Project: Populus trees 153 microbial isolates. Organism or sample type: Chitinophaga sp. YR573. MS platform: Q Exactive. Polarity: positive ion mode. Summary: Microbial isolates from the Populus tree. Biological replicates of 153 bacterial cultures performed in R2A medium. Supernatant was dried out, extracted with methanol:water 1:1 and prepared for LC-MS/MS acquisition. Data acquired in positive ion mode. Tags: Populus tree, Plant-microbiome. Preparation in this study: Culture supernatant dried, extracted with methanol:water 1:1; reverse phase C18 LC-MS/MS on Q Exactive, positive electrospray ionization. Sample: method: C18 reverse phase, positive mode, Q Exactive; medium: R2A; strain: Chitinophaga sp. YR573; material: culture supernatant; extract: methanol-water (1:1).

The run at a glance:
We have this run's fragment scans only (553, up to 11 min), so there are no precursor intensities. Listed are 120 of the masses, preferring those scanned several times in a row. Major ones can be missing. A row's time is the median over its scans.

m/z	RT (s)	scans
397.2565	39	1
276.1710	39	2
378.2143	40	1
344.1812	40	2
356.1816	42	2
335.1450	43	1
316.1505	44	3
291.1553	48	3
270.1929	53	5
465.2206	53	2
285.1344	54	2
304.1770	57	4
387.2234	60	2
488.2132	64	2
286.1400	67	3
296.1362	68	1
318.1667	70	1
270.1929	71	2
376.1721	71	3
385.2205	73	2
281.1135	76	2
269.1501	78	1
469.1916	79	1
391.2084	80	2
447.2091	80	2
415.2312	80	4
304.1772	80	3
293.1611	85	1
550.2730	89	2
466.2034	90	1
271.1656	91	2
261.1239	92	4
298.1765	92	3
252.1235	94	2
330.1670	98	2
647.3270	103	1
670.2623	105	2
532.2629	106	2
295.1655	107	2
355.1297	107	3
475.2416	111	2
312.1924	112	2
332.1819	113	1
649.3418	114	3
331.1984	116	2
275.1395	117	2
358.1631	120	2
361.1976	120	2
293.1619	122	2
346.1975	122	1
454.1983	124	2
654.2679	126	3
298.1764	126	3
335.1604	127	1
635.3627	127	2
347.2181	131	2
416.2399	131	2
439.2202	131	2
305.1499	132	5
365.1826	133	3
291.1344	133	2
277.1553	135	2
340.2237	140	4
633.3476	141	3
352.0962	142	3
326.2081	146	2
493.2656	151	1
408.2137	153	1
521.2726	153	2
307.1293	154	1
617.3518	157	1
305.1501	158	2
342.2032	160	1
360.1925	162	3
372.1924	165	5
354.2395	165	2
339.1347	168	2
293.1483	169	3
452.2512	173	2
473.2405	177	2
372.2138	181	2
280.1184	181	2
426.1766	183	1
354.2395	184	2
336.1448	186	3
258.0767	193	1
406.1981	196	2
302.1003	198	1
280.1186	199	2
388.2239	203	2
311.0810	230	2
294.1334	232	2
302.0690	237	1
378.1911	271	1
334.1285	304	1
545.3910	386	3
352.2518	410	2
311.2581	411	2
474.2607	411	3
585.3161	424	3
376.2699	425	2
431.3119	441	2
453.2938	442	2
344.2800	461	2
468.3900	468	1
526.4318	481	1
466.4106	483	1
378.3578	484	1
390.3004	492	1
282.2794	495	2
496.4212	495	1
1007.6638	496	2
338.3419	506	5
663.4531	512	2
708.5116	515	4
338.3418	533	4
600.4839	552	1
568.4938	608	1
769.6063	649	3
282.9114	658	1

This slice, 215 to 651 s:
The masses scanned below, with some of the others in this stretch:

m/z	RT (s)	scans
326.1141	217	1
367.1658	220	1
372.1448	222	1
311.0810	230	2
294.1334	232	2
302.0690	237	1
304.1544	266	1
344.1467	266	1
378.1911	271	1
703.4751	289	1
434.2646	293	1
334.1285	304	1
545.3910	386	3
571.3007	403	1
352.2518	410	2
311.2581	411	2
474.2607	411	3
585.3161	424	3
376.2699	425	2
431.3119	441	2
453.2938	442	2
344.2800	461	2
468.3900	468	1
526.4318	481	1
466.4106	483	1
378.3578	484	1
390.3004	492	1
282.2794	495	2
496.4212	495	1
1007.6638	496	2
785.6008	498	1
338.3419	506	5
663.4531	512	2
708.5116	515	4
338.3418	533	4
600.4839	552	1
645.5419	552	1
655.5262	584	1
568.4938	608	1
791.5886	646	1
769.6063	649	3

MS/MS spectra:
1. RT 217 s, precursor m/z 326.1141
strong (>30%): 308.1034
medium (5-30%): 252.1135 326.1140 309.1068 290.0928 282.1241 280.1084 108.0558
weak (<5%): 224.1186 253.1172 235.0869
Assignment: Likely formula C17H15N3O4 ([M+H]+, ion C17H16N3O4+).
Peak assignments:
  108.0558 = C5H6N3+
  252.1135 = C15H14N3O+
  280.1084 = C16H14N3O2+
  282.1241 = C16H16N3O2+
  290.0928 = C17H12N3O2+
  308.1034 = C17H14N3O3+
  326.1140 = C17H16N3O4+ (precursor)

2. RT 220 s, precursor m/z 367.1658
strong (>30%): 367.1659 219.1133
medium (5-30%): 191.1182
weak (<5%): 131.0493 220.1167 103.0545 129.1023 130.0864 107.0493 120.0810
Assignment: Likely formula C21H22N2O4 ([M+H]+, ion C21H23N2O4+).
Peak assignments:
  103.0545 = C8H7+
  131.0493 = C9H7O+
  191.1182 = C11H15N2O+
  219.1133 = C12H15N2O2+
  367.1659 = C21H23N2O4+ (precursor)

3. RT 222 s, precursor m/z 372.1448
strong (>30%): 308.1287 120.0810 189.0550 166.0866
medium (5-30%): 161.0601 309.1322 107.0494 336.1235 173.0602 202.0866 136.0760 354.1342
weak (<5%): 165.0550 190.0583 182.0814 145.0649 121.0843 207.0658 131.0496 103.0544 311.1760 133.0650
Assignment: Likely formula C20H21NO6 ([M+H]+, ion C20H22NO6+). Class: Carboxylic acids and derivatives.
Peak assignments:
  107.0494 = C7H7O+
  136.0760 = C8H10NO+
  161.0601 = C10H9O2+
  165.0550 = C9H9O3+
  166.0866 = C9H12NO2+
  173.0602 = C11H9O2+
  189.0550 = C11H9O3+
  202.0866 = C12H12NO2+
  308.1287 = C19H18NO3+
  336.1235 = C20H18NO4+
  354.1342 = C20H20NO5+

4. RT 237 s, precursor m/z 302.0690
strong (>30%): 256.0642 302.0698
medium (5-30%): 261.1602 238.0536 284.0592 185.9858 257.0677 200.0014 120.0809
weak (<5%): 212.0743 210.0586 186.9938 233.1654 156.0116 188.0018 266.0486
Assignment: Likely formula C12H15NO6S ([M+H]+, ion C12H16NO6S+).
Peak assignments:
  185.9858 = C6H4NO4S+
  200.0014 = C7H6NO4S+
  210.0586 = C10H12NO2S+
  212.0743 = C10H14NO2S+
  238.0536 = C11H12NO3S+
  256.0642 = C11H14NO4S+
  284.0592 = C12H14NO5S+
  302.0698 = C12H16NO6S+ (precursor)

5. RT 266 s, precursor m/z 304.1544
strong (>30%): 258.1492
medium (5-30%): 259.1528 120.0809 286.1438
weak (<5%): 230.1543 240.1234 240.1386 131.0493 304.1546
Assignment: Likely formula C17H21NO4 ([M+H]+, ion C17H22NO4+). Class: Carboxylic acids and derivatives.
Peak assignments:
  230.1543 = C15H20NO+
  258.1492 = C16H20NO2+
  286.1438 = C17H20NO3+
  304.1546 = C17H22NO4+ (precursor)

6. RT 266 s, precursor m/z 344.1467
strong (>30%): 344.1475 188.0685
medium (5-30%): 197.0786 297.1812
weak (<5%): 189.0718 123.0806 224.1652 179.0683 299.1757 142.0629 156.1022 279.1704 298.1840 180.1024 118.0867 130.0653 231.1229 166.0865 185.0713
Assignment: Likely formula C17H23NO5 ([M+Na]+, ion C17H23NNaO5+). Class: Carboxylic acids and derivatives. Another ion of the same compound would help confirm this.
Peak assignments:
  123.0806 = C8H11O+
  188.0685 = C9H11NNaO2+
  197.0786 = C8H14NaO4+
  224.1652 = C13H22NO2+
  344.1475 = C17H23NNaO5+ (precursor)

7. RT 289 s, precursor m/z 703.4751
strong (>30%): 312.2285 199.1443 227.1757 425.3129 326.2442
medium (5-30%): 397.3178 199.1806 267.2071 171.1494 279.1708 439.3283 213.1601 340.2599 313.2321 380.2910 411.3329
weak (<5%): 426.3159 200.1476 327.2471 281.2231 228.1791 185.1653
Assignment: Likely formula C37H62N6O7 ([M+H]+, ion C37H63N6O7+). Class: Carboxylic acids and derivatives.
Peak assignments:
  171.1494 = C9H19N2O+
  199.1443 = C10H19N2O2+
  199.1806 = C11H23N2O+
  213.1601 = C11H21N2O2+
  227.1757 = C12H23N2O2+
  267.2071 = C15H27N2O2+
  279.1708 = C15H23N2O3+
  312.2285 = C16H30N3O3+
  326.2442 = C17H32N3O3+
  340.2599 = C18H34N3O3+
  380.2910 = C21H38N3O3+
  397.3178 = C21H41N4O3+
  411.3329 = C22H43N4O3+
  425.3129 = C22H41N4O4+
  439.3283 = C23H43N4O4+
Ranked candidates for C37H62N6O7 [M+H]+:
  CCC(C)C(NC(=O)C(N)C(C)C)C(=O)NC(CC(C)C)C(=O)NC(C(=O)NC(CC(C)C)C(=O)NC(Cc1ccccc1)C(=O)O)C(C)C, p=0.38
  CCC(C)C(N)C(=O)NC(C(=O)NC(C(=O)NC(C(=O)NC(Cc1ccccc1)C(=O)NC(C(=O)O)C(C)C)C(C)C)C(C)CC)C(C)CC, p=0.14
  none of these, p=0.48

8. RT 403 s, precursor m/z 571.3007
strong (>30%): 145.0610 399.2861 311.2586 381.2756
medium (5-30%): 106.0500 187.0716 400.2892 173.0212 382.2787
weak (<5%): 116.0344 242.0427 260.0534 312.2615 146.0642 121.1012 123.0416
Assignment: Ion formula probably C24H48N2O11P+. Class: Carboxylic acids and derivatives.
Peak assignments:
  106.0500 = C3H8NO3+
  116.0344 = C4H6NO3+
  145.0610 = C5H9N2O3+
  173.0212 = C3H10O6P+
  187.0716 = C7H11N2O4+
  242.0427 = C6H13NO7P+
  311.2586 = C19H35O3+

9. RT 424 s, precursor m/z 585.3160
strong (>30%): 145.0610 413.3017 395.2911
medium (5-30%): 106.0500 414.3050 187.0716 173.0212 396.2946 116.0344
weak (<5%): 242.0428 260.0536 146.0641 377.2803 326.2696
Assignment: Likely formula C25H49N2O11P ([M+H]+, ion C25H50N2O11P+). Class: Carboxylic acids and derivatives.
Peak assignments:
  106.0500 = C3H8NO3+
  116.0344 = C4H6NO3+
  145.0610 = C5H9N2O3+
  173.0212 = C3H10O6P+
  187.0716 = C7H11N2O4+
  242.0428 = C6H13NO7P+
Ranked candidates for C25H49N2O11P [M+H]+:
  CC(C)CCCCCCCCCCCC(O)CC(=O)NCC(=O)NC(COP(=O)(O)OCC(O)CO)C(=O)O (in silico), p=0.15
  none of these, p=0.85

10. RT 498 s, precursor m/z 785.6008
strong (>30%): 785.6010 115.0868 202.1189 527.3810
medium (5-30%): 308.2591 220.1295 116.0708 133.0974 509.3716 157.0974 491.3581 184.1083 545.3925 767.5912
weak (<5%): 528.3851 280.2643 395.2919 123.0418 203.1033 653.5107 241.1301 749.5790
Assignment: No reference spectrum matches. Formula: undetermined. Small ions: 157.0974 C7H13N2O2+, 133.0974 C5H13N2O2+, 116.0708 C5H10NO2+, 115.0868 C5H11N2O+.

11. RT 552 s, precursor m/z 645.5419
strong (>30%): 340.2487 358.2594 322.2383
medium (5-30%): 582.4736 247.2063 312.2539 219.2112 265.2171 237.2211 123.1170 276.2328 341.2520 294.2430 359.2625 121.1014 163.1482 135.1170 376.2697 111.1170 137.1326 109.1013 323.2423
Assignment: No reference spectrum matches. Formula candidates: C36H73N2O7+, score 0.51. Top candidate: [M+NH4]+ of C36H69NO7. Assuming C36H73N2O7+: fragments: 582.4736 C34H64NO6+, 376.2697 C19H38NO6+, 358.2594 C19H36NO5+, 340.2487 C19H34NO4+, 322.2383 C19H32NO3+, 312.2539 C18H34NO3+, 294.2430 C18H32NO2+, 276.2328 C18H30NO+, 265.2171 C17H29O2+, 247.2063 C17H27O+, 237.2211 C16H29O+, 219.2112 C16H27+, 163.1482 C12H19+, 137.1326 C10H17+, 135.1170 C10H15+, 123.1170 C9H15+, 121.1014 C9H13+, 111.1170 C8H15+, 109.1013 C8H13+.

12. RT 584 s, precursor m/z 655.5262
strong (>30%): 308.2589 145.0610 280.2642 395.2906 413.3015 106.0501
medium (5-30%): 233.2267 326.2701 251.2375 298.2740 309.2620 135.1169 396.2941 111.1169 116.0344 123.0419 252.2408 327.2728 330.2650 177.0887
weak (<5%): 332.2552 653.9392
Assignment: Likely formula C37H70N2O7 ([M+H]+, ion C37H71N2O7+). Class: Carboxylic acids and derivatives.
Peak assignments:
  106.0501 = C3H8NO3+
  111.1169 = C8H15+
  116.0344 = C4H6NO3+
  135.1169 = C10H15+
  145.0610 = C5H9N2O3+
  233.2267 = C17H29+
  251.2375 = C17H31O+
  280.2642 = C18H34NO+
  298.2740 = C18H36NO2+
  308.2589 = C19H34NO2+
  326.2701 = C19H36NO3+
  330.2650 = C18H36NO4+
  395.2906 = C22H39N2O4+
  413.3015 = C22H41N2O5+

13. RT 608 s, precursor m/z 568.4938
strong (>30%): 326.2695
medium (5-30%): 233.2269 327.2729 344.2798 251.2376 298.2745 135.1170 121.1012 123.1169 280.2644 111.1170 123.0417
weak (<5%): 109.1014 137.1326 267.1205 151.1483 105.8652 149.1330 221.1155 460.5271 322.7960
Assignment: [M+H]+ of C34H65NO5; a weak lead is CC(C)CCCCCCCCCCCC(=O)OC(CCCCCCCCCCCC(C)C)CC(=O)NCC(=O)O or something close to it. Class: Carboxylic acids and derivatives.
Peak assignments:
  109.1014 = C8H13+
  111.1170 = C8H15+
  121.1012 = C9H13+
  123.1169 = C9H15+
  135.1170 = C10H15+
  137.1326 = C10H17+
  233.2269 = C17H29+
  251.2376 = C17H31O+
  280.2644 = C18H34NO+
  298.2745 = C18H36NO2+
  326.2695 = C19H36NO3+
  344.2798 = C19H38NO4+
Ranked candidates for C34H65NO5 [M+H]+:
  CC(C)CCCCCCCCCCCC(=O)OC(CCCCCCCCCCCC(C)C)CC(=O)NCC(=O)O, p=0.41
  none of these, p=0.59

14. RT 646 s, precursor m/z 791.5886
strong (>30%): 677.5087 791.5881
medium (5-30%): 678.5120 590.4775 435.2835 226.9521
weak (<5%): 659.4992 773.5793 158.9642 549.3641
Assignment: Likely formula C42H80N4O8 ([M+Na]+, ion C42H80N4NaO8+). Another ion of the same compound would help confirm this.

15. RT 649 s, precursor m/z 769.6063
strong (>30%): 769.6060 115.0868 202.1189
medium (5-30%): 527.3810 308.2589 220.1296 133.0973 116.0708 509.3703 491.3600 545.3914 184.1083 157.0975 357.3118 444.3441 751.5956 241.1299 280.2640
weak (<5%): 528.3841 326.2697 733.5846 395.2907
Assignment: Comes out with scan 14, and together they fit one molecule, C42H80N4O8, as [M+Na]+ there and [M+H]+ here. [M+H]+ of C42H80N4O8; a weak lead is CC(C)CCCCCCCCCCCC(=O)OC(CCCCCCCCCCCC(C)C)CC(=O)NCC(=O)NC(CO)C(=O)NC(CCCN)C(=O)O or something close to it.
Peak assignments:
  115.0868 = C5H11N2O+
  116.0708 = C5H10NO2+
  133.0973 = C5H13N2O2+
  157.0975 = C7H13N2O2+
  184.1083 = C8H14N3O2+
  202.1189 = C8H16N3O3+
  220.1296 = C8H18N3O4+
  241.1299 = C10H17N4O3+
  280.2640 = C18H34NO+
  308.2589 = C19H34NO2+
  326.2697 = C19H36NO3+
  357.3118 = C20H41N2O3+
  395.2907 = C22H39N2O4+
  444.3441 = C23H46N3O5+
  491.3600 = C26H51O8+
  509.3703 = C27H49N4O5+
  527.3810 = C27H51N4O6+
  545.3914 = C27H53N4O7+
  733.5846 = C42H77N4O6+
  751.5956 = C42H79N4O7+
  769.6060 = C42H81N4O8+ (precursor)
Ranked candidates for C42H80N4O8 [M+H]+:
  CC(C)CCCCCCCCCCCC(=O)OC(CCCCCCCCCCCC(C)C)CC(=O)NCC(=O)NC(CO)C(=O)NC(CCCN)C(=O)O, p=0.21
  none of these, p=0.79

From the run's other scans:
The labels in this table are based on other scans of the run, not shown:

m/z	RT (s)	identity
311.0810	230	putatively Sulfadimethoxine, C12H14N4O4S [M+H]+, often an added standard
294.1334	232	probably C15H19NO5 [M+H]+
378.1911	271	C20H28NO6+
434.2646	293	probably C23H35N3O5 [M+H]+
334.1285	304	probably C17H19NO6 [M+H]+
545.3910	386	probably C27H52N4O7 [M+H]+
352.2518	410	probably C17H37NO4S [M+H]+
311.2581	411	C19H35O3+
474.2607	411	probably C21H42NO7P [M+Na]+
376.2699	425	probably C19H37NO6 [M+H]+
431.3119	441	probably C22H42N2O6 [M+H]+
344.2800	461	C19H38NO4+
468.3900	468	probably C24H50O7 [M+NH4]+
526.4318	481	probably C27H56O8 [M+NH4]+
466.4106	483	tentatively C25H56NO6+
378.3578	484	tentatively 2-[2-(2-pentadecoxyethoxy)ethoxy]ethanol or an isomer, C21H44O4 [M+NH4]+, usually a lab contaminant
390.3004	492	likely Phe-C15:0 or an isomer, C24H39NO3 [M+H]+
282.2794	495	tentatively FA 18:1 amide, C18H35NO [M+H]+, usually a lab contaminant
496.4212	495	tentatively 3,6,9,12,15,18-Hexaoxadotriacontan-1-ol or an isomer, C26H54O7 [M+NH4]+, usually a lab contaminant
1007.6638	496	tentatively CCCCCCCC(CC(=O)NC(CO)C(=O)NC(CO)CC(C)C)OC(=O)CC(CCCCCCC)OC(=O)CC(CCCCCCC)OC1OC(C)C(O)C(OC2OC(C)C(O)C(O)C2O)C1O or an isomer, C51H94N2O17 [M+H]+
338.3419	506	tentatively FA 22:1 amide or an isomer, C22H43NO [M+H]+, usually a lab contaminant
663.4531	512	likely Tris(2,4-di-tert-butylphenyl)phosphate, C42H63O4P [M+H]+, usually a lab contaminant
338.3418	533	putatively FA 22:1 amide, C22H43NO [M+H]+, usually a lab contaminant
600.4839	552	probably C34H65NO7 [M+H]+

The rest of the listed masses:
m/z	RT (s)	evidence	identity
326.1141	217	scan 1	probably C17H15N3O4 [M+H]+
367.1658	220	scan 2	probably C21H22N2O4 [M+H]+
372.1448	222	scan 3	probably C20H21NO6 [M+H]+
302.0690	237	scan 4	probably C12H15NO6S [M+H]+
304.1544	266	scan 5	probably C17H21NO4 [M+H]+
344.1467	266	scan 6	probably C17H23NO5 [M+Na]+
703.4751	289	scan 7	probably C37H62N6O7 [M+H]+
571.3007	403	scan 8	tentatively C24H48N2O11P+
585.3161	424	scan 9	probably C25H49N2O11P [M+H]+
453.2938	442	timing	probably [M+Na]+ of the molecule that gives 431.3119 (C22H42N2O6)
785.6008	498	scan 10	no label
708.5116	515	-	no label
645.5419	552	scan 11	no label
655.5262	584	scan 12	probably C37H70N2O7 [M+H]+
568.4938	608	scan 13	tentatively CC(C)CCCCCCCCCCCC(=O)OC(CCCCCCCCCCCC(C)C)CC(=O)NCC(=O)O or an isomer, C34H65NO5 [M+H]+
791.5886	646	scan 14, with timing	probably [M+Na]+ of the molecule that gives 769.6063 (C42H80N4O8)
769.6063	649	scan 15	tentatively CC(C)CCCCCCCCCCCC(=O)OC(CCCCCCCCCCCC(C)C)CC(=O)NCC(=O)NC(CO)C(=O)NC(CCCN)C(=O)O or an isomer, C42H80N4O8 [M+H]+

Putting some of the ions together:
- At 441 s, 2 masses probably come from one molecule, C22H42N2O6: 431.3119 [M+H]+ and 453.2938 [M+Na]+.
- At 649 s, 2 masses probably come from one molecule, tentatively CC(C)CCCCCCCCCCCC(=O)OC(CCCCCCCCCCCC(C)C)CC(=O)NCC(=O)NC(CO)C(=O)NC(CCCN)C(=O)O or an isomer (C42H80N4O8): 769.6063 [M+H]+ and 791.5886 [M+Na]+.